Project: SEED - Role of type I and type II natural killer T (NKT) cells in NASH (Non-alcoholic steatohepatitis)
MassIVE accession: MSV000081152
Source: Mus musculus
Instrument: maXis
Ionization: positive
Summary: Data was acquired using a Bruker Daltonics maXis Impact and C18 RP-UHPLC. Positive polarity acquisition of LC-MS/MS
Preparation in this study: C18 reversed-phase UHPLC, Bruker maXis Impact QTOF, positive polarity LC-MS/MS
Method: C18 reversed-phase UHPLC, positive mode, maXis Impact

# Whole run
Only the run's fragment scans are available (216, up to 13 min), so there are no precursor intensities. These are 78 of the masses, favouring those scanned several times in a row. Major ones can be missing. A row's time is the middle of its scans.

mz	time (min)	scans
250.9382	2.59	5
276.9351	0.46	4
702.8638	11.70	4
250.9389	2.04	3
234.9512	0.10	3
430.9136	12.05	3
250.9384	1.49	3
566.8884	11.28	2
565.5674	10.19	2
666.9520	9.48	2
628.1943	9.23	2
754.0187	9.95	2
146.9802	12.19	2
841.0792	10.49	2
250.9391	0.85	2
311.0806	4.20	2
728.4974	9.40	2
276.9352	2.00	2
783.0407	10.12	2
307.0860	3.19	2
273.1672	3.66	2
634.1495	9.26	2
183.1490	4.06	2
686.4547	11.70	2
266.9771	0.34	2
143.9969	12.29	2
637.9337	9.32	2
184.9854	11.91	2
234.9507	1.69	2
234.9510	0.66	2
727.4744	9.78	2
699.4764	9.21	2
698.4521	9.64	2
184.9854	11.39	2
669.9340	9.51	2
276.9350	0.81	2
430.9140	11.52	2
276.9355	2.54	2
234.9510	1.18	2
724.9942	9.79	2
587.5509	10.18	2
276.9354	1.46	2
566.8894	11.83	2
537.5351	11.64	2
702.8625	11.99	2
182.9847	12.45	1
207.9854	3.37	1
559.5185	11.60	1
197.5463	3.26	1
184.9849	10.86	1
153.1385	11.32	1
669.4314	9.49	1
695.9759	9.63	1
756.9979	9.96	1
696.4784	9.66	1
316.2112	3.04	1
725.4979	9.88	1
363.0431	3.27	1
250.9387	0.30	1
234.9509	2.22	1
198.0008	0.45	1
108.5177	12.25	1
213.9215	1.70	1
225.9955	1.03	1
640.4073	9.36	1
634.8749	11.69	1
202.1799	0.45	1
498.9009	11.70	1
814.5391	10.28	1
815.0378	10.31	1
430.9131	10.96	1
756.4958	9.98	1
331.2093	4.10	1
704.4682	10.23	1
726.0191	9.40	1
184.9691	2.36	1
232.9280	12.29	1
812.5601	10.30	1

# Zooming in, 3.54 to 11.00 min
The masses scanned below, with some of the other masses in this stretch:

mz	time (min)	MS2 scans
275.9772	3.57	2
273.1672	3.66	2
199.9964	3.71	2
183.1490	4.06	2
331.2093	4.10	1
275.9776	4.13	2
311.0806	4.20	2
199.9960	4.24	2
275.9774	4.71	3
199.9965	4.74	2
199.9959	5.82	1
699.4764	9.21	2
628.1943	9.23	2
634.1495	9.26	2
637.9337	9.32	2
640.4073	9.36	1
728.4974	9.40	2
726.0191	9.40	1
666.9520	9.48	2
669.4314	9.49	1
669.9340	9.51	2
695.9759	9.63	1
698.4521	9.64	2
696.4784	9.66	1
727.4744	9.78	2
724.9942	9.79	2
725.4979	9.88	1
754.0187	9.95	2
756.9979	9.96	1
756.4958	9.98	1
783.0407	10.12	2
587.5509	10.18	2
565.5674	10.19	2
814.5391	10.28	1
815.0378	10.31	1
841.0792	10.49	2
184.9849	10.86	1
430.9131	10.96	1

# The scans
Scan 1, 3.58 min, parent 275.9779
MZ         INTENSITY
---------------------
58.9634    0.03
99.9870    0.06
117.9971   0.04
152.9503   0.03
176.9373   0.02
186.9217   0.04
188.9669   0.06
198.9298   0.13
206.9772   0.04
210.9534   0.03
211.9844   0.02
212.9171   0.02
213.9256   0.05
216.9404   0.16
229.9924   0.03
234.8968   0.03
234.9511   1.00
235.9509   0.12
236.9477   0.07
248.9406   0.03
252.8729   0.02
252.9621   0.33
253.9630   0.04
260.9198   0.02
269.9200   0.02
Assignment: Reads as inorganic or metal-containing ion.

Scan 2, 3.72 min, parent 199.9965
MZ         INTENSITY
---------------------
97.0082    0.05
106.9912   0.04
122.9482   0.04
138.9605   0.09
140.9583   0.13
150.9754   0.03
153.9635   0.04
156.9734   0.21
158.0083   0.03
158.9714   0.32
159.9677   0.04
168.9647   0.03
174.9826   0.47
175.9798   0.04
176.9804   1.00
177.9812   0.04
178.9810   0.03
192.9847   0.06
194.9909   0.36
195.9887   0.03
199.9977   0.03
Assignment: Reads as inorganic or metal-containing ion.

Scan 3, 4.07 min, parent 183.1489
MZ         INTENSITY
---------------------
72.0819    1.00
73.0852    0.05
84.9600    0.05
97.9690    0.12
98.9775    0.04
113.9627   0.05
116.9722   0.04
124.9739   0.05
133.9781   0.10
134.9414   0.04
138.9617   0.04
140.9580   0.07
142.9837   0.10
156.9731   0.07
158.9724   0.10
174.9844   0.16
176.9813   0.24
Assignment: Best ion formula, uncertain: C10H19N2O+.
Annotated peaks: m/z 72.0819 C4H10N+

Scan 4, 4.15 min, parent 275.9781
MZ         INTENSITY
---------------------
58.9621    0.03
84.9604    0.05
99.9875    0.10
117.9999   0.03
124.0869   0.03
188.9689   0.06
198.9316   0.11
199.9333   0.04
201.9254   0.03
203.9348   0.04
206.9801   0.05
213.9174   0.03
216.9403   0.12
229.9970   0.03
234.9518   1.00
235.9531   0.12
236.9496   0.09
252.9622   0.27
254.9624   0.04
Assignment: Reads as inorganic or metal-containing ion.

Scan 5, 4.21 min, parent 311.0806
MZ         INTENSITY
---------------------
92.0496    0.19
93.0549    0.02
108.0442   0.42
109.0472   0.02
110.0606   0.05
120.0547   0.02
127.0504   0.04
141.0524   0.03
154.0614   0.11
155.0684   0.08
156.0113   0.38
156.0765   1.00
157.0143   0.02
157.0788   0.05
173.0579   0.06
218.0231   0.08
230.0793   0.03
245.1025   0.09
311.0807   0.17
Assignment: Likely Sulfadimethoxine, COc1cc(NS(=O)(=O)c2ccc(N)cc2)nc(OC)n1 (C12H14N4O4S, [M+H]+). Likely class: Benzene and substituted derivatives.
Chance of each structure for C12H14N4O4S [M+H]+: Sulfadimethoxine, COc1cc(NS(=O)(=O)c2ccc(N)cc2)nc(OC)n1, p=79%; sulphamoprine, COc1cc(OC)nc(NS(=O)(=O)c2ccc(N)cc2)n1, p=9%; Sulfadoxine, COc1ncnc(NS(=O)(=O)c2ccc(N)cc2)c1OC, p=5%; something else, p=7%
Annotated peaks: m/z 92.0496 C6H6N+ from *c1ccc(N)cc1; m/z 108.0442 C6H6NO+; m/z 110.0606 C6H8NO+; m/z 154.0614 C6H8N3O2+ from *Nc1cc(OC)nc(OC)n1; m/z 156.0113 C6H6NO2S+ from *S(=O)(=O)c1ccc(N)cc1; m/z 156.0765 C6H10N3O2+ from *Nc1cc(OC)nc(OC)n1; m/z 218.0231 C6H8N3O4S+ from *S(=O)(=O)Nc1cc(OC)nc(OC)n1; m/z 245.1025 C12H13N4O2+ (loss of H2O2S); m/z 311.0807 precursor

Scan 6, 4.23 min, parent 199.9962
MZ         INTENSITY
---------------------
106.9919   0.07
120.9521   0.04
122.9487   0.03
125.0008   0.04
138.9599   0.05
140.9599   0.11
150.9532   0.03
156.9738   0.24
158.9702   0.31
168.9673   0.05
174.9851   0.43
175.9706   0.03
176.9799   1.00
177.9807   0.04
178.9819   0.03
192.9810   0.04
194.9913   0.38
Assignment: Reads as inorganic or metal-containing ion.

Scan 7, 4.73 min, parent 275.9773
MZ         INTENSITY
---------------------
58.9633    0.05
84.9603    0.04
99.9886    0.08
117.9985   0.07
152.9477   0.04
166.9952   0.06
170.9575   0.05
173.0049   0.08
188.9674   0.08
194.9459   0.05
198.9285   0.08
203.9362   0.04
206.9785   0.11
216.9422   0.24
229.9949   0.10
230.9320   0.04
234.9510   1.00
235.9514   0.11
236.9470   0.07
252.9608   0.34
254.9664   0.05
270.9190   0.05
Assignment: Reads as inorganic or metal-containing ion.

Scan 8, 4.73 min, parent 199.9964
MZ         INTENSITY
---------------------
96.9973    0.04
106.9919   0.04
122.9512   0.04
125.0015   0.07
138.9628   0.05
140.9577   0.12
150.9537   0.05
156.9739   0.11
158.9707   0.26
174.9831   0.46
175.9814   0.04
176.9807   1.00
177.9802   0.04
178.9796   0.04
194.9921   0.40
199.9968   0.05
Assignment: Reads as inorganic or metal-containing ion.

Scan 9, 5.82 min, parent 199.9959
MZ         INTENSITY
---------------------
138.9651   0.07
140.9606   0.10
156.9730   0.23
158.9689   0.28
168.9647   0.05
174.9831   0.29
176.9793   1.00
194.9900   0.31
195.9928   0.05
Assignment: Reads as inorganic or metal-containing ion.

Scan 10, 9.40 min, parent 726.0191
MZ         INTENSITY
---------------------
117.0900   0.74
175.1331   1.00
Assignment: Best ion formula, uncertain: C26H30Br2N7O4S2+. This scan alone may not settle the call.
Annotated peaks: m/z 175.1331 C9H19O3+

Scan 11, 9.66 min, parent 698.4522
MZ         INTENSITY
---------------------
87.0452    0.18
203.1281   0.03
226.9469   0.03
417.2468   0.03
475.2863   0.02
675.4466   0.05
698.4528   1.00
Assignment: Reads as siloxane background ion. This scan alone may not settle the call.

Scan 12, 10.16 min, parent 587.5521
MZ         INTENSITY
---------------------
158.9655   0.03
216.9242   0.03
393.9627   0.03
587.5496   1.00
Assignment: Reads as inorganic or metal-containing ion. This scan alone may not settle the call.

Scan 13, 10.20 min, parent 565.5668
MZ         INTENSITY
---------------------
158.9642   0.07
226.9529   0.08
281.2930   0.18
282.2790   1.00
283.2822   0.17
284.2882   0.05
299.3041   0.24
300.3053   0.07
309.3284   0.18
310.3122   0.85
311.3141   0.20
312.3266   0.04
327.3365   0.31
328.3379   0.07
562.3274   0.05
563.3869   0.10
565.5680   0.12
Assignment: Likely N-[2-(hexadecanoylamino)ethyl]octadecanamide, CCCCCCCCCCCCCCCCCC(=O)NCCNC(=O)CCCCCCCCCCCCCCC or a close isomer (C36H72N2O2, [M+H]+). Likely class: Fatty Acyls.
Annotated peaks: m/z 282.2790 C18H36NO+; m/z 299.3041 C18H39N2O+; m/z 309.3284 C20H41N2+; m/z 310.3122 C20H40NO+; m/z 312.3266 C20H42NO+; m/z 327.3365 C20H43N2O+; m/z 565.5680 precursor

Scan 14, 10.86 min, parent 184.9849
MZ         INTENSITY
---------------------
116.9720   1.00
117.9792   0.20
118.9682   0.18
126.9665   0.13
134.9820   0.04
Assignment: Reads as inorganic or metal-containing ion.

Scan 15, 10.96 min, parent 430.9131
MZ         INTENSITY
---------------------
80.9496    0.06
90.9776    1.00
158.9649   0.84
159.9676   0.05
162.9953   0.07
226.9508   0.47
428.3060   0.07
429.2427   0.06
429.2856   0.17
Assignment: Reads as salt cluster ion.

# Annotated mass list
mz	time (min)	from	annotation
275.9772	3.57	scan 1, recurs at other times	probably an inorganic or metal-containing ion (perhaps background, or a peak's tail)
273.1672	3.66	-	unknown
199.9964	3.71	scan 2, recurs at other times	probably an inorganic or metal-containing ion (perhaps background, or a peak's tail)
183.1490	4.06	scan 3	tentatively C10H19N2O+
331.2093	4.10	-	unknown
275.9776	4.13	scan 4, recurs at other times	probably an inorganic or metal-containing ion (perhaps background, or a peak's tail)
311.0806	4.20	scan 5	likely Sulfadimethoxine, C12H14N4O4S [M+H]+, often an added standard
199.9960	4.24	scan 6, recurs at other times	probably an inorganic or metal-containing ion (perhaps background, or a peak's tail)
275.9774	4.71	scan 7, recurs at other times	probably an inorganic or metal-containing ion (perhaps background, or a peak's tail)
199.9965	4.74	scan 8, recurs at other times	probably an inorganic or metal-containing ion (perhaps background, or a peak's tail)
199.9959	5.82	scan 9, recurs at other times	probably an inorganic or metal-containing ion (perhaps background, or a peak's tail)
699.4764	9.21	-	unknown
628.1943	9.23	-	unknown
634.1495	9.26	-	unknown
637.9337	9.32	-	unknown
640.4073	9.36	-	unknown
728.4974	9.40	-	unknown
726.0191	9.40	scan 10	tentatively C26H30Br2N7O4S2+
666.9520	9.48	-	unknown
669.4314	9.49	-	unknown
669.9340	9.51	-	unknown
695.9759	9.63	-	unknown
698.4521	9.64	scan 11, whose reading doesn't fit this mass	unknown
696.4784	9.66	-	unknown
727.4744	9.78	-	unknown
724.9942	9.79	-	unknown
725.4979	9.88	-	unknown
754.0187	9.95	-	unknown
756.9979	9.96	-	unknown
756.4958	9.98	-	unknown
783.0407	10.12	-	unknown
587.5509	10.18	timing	probably [M+Na]+ of the molecule that gives 565.5674 (likely N-[2-(hexadecanoylamino)ethyl]octadecanamide or an isomer), usually a lab contaminant
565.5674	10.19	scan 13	likely N-[2-(hexadecanoylamino)ethyl]octadecanamide or an isomer, C36H72N2O2 [M+H]+, usually a lab contaminant
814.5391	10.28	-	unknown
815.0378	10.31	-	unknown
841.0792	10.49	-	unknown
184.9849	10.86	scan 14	probably an inorganic or metal-containing ion
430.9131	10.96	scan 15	probably a salt cluster ion

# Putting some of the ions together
- At 10.19 min, 2 masses probably come from one molecule, likely N-[2-(hexadecanoylamino)ethyl]octadecanamide or an isomer (C36H72N2O2), usually a lab contaminant: 565.5674 [M+H]+ and 587.5509 [M+Na]+.